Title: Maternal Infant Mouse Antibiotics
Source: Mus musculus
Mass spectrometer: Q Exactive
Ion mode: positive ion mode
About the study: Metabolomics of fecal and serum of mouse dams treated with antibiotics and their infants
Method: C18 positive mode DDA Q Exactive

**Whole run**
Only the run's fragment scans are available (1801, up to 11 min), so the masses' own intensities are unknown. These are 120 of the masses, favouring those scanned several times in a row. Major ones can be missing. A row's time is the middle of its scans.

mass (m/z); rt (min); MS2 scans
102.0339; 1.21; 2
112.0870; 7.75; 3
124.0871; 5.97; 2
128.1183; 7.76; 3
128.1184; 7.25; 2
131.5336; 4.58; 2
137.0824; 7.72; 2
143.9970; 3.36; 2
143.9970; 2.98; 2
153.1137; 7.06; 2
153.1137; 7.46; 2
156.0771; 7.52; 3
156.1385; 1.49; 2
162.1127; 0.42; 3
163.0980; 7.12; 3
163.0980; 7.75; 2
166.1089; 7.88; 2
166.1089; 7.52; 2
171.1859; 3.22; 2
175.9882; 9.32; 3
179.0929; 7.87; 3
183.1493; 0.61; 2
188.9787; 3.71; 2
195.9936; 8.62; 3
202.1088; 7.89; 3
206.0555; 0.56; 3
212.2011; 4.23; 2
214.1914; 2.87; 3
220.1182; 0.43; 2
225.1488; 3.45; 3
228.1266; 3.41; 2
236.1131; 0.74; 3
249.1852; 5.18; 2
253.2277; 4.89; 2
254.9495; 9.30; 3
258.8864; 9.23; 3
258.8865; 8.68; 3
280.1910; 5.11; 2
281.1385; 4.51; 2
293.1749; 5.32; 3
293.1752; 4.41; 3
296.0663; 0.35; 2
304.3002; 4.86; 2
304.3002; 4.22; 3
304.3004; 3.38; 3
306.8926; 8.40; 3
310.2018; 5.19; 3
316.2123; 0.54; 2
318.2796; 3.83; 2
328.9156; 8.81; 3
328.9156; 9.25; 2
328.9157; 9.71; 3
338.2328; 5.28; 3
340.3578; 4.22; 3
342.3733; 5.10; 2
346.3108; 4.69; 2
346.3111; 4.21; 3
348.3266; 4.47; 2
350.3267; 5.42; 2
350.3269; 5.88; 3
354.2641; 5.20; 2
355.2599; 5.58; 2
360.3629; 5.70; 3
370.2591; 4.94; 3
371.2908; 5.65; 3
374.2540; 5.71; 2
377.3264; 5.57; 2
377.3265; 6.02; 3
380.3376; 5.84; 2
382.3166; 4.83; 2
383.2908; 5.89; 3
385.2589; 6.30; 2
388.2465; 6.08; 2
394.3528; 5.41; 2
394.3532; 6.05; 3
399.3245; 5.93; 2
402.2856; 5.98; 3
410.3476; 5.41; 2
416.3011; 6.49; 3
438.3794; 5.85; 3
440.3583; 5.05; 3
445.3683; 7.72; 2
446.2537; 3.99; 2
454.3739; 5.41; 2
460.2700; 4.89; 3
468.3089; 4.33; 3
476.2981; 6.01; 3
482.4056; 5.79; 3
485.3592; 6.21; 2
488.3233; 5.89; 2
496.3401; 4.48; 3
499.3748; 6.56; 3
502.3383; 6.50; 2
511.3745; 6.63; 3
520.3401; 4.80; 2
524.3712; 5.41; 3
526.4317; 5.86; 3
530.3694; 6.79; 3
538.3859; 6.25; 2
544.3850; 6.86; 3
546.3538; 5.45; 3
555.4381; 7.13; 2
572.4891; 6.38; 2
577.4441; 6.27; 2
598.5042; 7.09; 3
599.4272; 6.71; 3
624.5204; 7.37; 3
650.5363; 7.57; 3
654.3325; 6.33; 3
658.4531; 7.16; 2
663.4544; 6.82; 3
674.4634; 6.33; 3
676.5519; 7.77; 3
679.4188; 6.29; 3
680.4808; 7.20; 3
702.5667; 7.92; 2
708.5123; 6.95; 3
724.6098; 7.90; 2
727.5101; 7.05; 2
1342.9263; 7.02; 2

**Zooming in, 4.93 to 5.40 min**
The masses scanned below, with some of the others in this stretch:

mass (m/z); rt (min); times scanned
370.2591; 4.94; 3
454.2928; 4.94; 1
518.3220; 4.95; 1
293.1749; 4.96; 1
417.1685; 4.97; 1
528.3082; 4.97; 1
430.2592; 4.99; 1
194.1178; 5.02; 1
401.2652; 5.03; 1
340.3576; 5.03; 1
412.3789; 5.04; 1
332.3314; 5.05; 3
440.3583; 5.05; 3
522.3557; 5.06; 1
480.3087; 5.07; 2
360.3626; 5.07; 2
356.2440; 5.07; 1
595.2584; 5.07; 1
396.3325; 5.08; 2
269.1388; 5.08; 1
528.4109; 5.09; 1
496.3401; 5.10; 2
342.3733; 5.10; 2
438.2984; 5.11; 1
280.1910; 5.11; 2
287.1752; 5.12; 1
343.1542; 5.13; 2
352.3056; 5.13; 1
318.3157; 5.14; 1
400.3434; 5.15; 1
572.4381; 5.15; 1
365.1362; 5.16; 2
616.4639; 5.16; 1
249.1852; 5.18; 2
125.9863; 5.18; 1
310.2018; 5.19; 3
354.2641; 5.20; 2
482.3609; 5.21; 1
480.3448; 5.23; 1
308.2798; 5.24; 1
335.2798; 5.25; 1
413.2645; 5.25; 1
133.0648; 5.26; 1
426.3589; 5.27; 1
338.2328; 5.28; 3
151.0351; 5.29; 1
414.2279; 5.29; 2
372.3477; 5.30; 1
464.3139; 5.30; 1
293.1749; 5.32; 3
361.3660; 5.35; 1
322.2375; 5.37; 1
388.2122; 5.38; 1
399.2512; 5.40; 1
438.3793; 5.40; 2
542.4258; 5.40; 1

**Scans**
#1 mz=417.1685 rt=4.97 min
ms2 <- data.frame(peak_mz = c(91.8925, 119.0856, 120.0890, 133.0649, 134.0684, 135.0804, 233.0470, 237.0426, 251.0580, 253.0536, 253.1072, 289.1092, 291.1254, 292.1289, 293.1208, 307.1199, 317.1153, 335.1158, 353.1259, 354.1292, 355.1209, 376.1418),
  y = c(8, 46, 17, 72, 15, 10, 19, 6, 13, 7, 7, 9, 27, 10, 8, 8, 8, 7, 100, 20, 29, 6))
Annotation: Small ions: 135.0804 C9H11O+, 119.0856 C9H11+.

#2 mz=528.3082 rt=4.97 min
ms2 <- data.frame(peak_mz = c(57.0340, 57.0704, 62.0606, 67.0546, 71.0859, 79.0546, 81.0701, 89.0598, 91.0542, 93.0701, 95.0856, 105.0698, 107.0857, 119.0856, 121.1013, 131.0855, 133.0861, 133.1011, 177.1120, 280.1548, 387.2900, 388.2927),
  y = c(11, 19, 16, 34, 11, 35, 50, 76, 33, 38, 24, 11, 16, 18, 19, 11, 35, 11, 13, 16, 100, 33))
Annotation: [M+H]+ of LPE 22:5, C27H46NO7P (rule-based lipid annotation). Double-bond position and branching are not determined.

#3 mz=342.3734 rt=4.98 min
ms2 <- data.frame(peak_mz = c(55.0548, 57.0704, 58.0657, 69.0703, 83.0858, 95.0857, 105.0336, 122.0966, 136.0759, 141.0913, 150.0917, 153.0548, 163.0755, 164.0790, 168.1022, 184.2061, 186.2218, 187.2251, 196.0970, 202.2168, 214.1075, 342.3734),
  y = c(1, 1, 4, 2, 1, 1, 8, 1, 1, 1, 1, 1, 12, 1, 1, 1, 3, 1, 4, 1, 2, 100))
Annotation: Ion C22H48NO+, likely [M]+ of C22H48NO; structure open.

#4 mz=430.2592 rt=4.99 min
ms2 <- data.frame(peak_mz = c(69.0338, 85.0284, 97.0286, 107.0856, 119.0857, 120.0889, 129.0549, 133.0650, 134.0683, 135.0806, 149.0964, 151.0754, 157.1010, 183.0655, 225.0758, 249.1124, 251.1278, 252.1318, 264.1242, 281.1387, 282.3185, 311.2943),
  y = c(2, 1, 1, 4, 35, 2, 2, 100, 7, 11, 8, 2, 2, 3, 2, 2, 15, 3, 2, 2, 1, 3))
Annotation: Ion formula probably C25H36NO5+. This ion alone may not settle the call. Estimated probability 0.50.

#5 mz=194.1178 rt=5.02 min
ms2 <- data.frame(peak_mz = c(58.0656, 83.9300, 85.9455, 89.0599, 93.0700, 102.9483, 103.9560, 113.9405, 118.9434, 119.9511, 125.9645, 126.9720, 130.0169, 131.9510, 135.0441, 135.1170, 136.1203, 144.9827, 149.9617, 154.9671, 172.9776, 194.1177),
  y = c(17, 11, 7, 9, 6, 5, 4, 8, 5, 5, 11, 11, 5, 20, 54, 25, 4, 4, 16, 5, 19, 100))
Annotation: Losses from the precursor: C3H9N to 135.0441. Ion formula probably C11H16NO2+. Estimated probability 0.62.
Possible structures (probability): (3-carboxyphenyl)methyl-trimethylazanium, C[N+](C)(C)Cc1cccc(C(=O)O)c1 as [M]+ 0.34; (4-carboxyphenyl)methyl-trimethylazanium, C[N+](C)(C)Cc1ccc(C(=O)O)cc1 as [M]+ 0.12; 1,3-Benzodioxolylbutanamine, CCC(N)Cc1ccc2c(c1)OCO2 as [M+H]+ 0.05; other 0.49

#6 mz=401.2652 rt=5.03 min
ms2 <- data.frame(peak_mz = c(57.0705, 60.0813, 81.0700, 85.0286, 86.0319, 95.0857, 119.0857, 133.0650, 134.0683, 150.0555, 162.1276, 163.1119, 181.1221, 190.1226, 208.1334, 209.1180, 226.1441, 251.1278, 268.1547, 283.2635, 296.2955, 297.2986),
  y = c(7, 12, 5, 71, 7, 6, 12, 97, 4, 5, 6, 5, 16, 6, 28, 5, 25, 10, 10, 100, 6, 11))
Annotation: Ion formula probably C20H37N2O6+. This ion alone may not settle the call. Estimated probability 0.51.

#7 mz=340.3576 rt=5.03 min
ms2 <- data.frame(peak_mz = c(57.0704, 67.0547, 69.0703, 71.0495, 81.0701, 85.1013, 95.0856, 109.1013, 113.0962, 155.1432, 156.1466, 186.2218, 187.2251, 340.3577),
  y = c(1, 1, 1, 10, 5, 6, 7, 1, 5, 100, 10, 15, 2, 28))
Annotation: Composition C22H46NO+; not identified further. Estimated probability 1.00.

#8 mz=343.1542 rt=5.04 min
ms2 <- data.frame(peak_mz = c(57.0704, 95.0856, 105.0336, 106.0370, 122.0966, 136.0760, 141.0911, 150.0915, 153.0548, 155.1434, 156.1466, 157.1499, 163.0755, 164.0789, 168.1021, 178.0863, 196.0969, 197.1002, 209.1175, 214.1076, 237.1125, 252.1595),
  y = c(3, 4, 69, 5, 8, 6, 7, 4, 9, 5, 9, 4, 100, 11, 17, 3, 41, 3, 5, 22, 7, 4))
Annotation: Likely Di(propylene glycol) dibenzoate, CC(COCC(C)OC(=O)c1ccccc1)OC(=O)c1ccccc1 or a close isomer (C20H22O5, [M+H]+). Estimated probability 0.88. Likely class: Benzene and substituted derivatives.
Possible structures for C20H22O5 [M+H]+ (probability): Di(propylene glycol) dibenzoate, CC(COCC(C)OC(=O)c1ccccc1)OC(=O)c1ccccc1 0.47; 2-(2-benzoyloxypropoxy)propyl benzoate, CC(COC(=O)c1ccccc1)OCC(C)OC(=O)c1ccccc1 0.16; 3-(3-benzoyloxypropoxy)propyl benzoate, O=C(OCCCOCCCOC(=O)c1ccccc1)c1ccccc1 0.05; 2-(1-benzoyloxypropan-2-yloxy)propyl benzoate, CC(COC(=O)c1ccccc1)OC(C)COC(=O)c1ccccc1 0.05; other 0.27

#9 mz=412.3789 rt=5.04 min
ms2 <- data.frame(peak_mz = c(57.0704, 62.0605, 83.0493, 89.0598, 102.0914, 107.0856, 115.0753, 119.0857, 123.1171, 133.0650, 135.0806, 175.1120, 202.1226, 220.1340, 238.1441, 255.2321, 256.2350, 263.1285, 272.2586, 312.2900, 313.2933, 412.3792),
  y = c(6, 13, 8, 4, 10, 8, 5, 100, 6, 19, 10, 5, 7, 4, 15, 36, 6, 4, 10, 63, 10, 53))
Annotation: Ion C25H50NO3+, likely [M+H]+ of C25H49NO3; structure open. Estimated probability 0.80.
Possible structures for C25H49NO3 [M+H]+ (probability): CCCCCCCCCCCCCC(=O)OCCN1C(C)(C)CC(O)CC1(C)C (in silico) 0.15; other 0.85

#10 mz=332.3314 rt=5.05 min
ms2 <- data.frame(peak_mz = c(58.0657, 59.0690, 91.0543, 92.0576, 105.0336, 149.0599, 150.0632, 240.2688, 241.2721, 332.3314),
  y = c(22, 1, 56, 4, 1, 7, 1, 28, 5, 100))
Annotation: Benzyl-dimethyl-tetradecylammonium, CCCCCCCCCCCCCC[N+](C)(C)Cc1ccccc1 or a close isomer (C23H42N, [M]+). Estimated probability 0.97. Likely class: Benzene and substituted derivatives.

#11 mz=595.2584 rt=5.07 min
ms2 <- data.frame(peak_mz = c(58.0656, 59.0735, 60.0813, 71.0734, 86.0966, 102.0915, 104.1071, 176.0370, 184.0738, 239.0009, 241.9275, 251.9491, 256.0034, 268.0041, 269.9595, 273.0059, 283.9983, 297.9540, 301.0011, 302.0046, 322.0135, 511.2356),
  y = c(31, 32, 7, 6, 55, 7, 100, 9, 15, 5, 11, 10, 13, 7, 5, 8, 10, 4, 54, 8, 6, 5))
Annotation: Small ions: 104.1071 C5H14NO+, 102.0915 C5H12NO+, 86.0966 C5H12N+, 60.0813 C3H10N+, 58.0656 C3H8N+.

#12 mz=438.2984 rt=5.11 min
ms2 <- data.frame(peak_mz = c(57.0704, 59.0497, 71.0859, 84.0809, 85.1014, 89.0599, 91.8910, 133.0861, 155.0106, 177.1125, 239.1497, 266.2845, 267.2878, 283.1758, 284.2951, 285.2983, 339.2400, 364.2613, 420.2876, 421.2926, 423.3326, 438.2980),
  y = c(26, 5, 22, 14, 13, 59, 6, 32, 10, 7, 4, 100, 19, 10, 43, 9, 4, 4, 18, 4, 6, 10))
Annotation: Losses from the precursor: H2O to 420.2876. Probably LPE O-16:1, C21H44NO6P, as [M+H]+. A better scan would help confirm this. Estimated probability 0.76.

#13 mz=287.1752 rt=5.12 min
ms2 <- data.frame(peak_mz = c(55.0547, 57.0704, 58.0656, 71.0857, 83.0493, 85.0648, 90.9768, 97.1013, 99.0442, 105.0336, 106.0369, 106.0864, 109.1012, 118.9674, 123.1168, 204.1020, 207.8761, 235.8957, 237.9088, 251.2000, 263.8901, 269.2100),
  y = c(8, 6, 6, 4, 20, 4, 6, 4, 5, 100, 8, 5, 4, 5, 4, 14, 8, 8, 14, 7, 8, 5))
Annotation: Ion formula probably C17H23N2O2+. Estimated probability 0.60.

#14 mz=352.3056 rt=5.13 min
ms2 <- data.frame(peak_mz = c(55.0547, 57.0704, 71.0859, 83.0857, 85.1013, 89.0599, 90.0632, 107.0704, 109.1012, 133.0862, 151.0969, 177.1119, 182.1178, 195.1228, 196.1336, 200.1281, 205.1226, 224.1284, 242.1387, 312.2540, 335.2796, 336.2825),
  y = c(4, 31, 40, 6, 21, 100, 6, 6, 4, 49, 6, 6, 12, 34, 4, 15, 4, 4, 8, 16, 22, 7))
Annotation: Losses from the precursor: NH3 to 335.2796. [M+NH4]+ of C18H38O5; a weak lead is 2-[2-[2-(2-decoxyethoxy)ethoxy]ethoxy]ethanol, CCCCCCCCCCOCCOCCOCCOCCO or something close to it. Estimated probability 0.56.

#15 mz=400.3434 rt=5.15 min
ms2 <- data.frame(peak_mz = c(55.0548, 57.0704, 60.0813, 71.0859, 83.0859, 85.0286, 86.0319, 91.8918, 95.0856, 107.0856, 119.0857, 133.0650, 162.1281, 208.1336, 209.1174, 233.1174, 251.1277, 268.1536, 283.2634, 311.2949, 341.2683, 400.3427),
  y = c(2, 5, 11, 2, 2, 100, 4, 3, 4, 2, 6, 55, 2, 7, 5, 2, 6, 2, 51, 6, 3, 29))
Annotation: CAR 16:0, C23H45NO4, [M+H]+; acylcarnitine by its class-specific fragments.

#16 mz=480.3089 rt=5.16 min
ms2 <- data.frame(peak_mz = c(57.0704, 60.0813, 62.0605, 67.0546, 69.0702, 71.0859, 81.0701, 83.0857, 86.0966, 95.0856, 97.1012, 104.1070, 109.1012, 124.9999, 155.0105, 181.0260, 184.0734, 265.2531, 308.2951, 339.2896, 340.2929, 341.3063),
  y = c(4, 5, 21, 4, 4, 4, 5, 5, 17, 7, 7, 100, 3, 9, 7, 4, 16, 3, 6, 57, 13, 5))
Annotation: Composition C23H47NO7P+; not identified further. Estimated probability 1.00. Likely class: Glycerophospholipids.

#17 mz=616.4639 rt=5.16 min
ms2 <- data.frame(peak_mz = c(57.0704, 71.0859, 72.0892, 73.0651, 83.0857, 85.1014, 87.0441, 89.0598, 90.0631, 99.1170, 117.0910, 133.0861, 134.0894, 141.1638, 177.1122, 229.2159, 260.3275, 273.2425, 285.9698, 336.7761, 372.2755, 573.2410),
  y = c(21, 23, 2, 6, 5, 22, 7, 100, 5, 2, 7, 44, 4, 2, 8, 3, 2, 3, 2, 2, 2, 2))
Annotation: Level 3: related to the [M+NH4]+ ion of Polidocanol, CCCCCCCCCCCCOCCOCCOCCOCCOCCOCCOCCOCCOCCO, with +O (+15.9949 Da). That gives C30H62O11 ([M+NH4]+). Most simply an extra oxygen (hydroxylated or oxidized form), position undetermined. Treat the relationship as a lead only.

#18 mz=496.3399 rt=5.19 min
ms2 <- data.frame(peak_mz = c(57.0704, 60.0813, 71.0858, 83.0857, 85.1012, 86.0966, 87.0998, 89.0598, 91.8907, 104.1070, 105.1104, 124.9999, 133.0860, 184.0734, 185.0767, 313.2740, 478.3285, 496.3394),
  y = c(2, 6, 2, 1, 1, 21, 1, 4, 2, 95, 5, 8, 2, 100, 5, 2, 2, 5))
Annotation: Level 3: LPC 16:0 | C24H50NO7P | [M+H]+.

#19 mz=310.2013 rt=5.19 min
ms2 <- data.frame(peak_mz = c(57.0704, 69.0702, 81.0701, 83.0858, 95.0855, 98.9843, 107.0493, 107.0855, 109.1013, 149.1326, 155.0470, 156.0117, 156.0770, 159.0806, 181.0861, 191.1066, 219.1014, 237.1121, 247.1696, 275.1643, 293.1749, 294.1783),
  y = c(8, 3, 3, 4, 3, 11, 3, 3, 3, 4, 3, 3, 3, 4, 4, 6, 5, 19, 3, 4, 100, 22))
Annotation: Ion C17H28NO4+, likely [M+NH4]+ of C17H24O4; structure open. Estimated probability 0.96.

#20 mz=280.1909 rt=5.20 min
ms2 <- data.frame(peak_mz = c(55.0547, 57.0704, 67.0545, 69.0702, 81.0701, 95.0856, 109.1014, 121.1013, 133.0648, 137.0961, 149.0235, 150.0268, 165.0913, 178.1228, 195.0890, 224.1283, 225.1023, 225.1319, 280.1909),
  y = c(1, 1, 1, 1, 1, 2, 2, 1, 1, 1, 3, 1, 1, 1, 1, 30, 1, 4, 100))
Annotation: Ion C16H26NO3+, likely [M+H]+ of C16H25NO3; structure open. Estimated probability 0.72.

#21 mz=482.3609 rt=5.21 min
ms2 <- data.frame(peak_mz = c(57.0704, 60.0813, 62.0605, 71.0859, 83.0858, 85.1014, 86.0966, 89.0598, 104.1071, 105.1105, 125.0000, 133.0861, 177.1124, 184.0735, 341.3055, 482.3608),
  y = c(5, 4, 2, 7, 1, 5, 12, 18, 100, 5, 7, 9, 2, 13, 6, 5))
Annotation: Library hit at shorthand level: LPC O-16:0 | C24H52NO6P | [M+H]+.

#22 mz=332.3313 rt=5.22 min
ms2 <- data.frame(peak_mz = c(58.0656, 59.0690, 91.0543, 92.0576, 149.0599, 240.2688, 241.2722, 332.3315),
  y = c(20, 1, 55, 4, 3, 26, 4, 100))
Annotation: Composition C23H42N+; not identified further. Estimated probability 1.00. Likely class: Benzene and substituted derivatives.

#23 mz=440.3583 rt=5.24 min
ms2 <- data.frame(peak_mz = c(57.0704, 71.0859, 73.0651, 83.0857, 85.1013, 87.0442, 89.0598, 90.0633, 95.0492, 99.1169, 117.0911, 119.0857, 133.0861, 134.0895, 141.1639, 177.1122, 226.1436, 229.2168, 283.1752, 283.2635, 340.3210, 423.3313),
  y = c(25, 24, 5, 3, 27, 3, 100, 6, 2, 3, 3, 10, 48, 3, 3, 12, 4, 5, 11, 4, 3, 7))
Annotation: [M+NH4]+ of C22H46O7; a weak lead is CCCCCCCCCCOCCOCCOCCOCCOCCOCCO or something close to it. Estimated probability 0.63. Likely class: Organooxygen compounds.

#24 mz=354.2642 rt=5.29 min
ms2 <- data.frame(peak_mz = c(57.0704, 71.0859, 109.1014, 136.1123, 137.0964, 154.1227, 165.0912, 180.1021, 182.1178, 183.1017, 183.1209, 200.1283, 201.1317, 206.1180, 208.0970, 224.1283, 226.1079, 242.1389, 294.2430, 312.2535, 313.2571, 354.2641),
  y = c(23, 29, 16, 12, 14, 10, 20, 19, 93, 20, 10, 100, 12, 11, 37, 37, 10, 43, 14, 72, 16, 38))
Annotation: Composition C20H36NO4+; not identified further. Estimated probability 1.00.

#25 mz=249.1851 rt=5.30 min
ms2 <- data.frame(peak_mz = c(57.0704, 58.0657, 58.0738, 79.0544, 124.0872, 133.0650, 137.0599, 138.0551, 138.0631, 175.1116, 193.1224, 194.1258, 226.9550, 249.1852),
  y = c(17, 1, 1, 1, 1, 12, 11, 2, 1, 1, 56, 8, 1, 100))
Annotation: Ion C16H25O2+, likely [M+H]+ of C16H24O2; structure open. Estimated probability 0.99.
Possible structures for C16H24O2 [M+H]+ (probability): 3',5'-Bis(tert-butyl)-4'-hydroxyacetophenone, CC(=O)c1cc(C(C)(C)C)c(O)c(C(C)(C)C)c1 0.43; 1-(3,5-dibutyl-4-hydroxyphenyl)ethanone, CCCCc1cc(C(C)=O)cc(CCCC)c1O 0.03; other 0.54

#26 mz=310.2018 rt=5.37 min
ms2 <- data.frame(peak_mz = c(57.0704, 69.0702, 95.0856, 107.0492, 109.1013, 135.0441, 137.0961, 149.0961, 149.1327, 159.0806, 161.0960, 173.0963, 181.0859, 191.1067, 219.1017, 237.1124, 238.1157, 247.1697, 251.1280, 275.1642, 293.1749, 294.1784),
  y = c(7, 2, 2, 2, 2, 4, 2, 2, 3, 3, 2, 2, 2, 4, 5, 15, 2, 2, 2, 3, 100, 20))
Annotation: Composition C17H28NO4+; not identified further. Possibly formed in the source. Estimated probability 1.00.

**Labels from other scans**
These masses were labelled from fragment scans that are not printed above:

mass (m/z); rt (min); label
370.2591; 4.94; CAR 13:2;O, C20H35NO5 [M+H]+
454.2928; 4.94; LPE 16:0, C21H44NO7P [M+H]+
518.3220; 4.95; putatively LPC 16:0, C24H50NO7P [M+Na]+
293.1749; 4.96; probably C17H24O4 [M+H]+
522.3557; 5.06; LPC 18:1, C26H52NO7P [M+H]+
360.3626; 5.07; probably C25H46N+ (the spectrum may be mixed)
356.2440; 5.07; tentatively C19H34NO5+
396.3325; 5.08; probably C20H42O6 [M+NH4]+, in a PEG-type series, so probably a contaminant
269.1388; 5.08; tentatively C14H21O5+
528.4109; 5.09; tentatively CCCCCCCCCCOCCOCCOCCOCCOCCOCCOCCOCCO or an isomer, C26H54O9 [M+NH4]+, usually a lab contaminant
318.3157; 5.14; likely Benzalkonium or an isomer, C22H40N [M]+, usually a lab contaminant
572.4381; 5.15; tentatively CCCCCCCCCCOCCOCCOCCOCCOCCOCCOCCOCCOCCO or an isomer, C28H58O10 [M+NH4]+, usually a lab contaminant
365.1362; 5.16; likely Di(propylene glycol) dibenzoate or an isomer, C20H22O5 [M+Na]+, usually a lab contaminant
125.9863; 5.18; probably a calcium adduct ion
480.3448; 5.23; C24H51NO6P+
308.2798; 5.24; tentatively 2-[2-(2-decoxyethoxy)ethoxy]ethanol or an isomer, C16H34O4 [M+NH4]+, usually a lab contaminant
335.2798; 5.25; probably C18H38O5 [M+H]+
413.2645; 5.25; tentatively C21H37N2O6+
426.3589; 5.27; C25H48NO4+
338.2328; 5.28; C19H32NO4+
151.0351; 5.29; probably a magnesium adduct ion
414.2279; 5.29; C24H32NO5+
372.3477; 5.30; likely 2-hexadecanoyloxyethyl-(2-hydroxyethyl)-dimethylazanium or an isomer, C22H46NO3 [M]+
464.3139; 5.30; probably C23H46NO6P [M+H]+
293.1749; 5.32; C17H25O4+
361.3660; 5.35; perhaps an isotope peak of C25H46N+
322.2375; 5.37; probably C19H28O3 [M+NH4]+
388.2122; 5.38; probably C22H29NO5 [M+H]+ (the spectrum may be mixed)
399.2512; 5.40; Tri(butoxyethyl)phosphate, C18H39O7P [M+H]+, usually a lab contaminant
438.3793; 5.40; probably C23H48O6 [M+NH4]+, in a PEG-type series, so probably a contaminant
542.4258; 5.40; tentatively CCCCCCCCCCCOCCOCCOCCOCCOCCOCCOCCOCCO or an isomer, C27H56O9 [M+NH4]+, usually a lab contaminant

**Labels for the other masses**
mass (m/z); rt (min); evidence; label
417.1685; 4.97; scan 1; unknown
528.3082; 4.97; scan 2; LPE 22:5, C27H46NO7P [M+H]+
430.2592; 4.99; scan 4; tentatively C25H36NO5+
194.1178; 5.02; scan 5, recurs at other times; tentatively C11H16NO2+ (perhaps background, or a peak's tail)
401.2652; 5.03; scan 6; tentatively C20H37N2O6+
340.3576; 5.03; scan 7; C22H46NO+
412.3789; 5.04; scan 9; probably C25H49NO3 [M+H]+
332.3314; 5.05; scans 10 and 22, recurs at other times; Benzyl-dimethyl-tetradecylammonium or an isomer, C23H42N [M]+, usually a lab contaminant (perhaps background, or a peak's tail)
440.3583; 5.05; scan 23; tentatively CCCCCCCCCCOCCOCCOCCOCCOCCOCCO or an isomer, C22H46O7 [M+NH4]+, usually a lab contaminant
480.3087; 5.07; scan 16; C23H47NO7P+
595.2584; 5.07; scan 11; unknown
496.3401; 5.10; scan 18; LPC 16:0, C24H50NO7P [M+H]+
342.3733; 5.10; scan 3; probably C22H48NO [M]+
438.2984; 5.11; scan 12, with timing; likely LPE O-16:1, C21H44NO6P [M+H]+, though it may just be [M+K]+ of the molecule that gives 400.3434 (CAR 16:0)
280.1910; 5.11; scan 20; probably C16H25NO3 [M+H]+
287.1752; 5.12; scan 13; tentatively C17H23N2O2+
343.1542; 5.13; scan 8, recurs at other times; likely Di(propylene glycol) dibenzoate or an isomer, C20H22O5 [M+H]+, usually a lab contaminant (perhaps background, or a peak's tail)
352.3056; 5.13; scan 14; tentatively 2-[2-[2-(2-decoxyethoxy)ethoxy]ethoxy]ethanol or an isomer, C18H38O5 [M+NH4]+, usually a lab contaminant
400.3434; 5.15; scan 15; CAR 16:0, C23H45NO4 [M+H]+
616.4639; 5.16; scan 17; probably C30H62O11 [M+NH4]+, in a PEG-type series, so probably a contaminant
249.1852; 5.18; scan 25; probably C16H24O2 [M+H]+
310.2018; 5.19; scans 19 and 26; probably C17H24O4 [M+NH4]+
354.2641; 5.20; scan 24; C20H36NO4+
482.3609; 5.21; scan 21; putatively LPC O-16:0, C24H52NO6P [M+H]+
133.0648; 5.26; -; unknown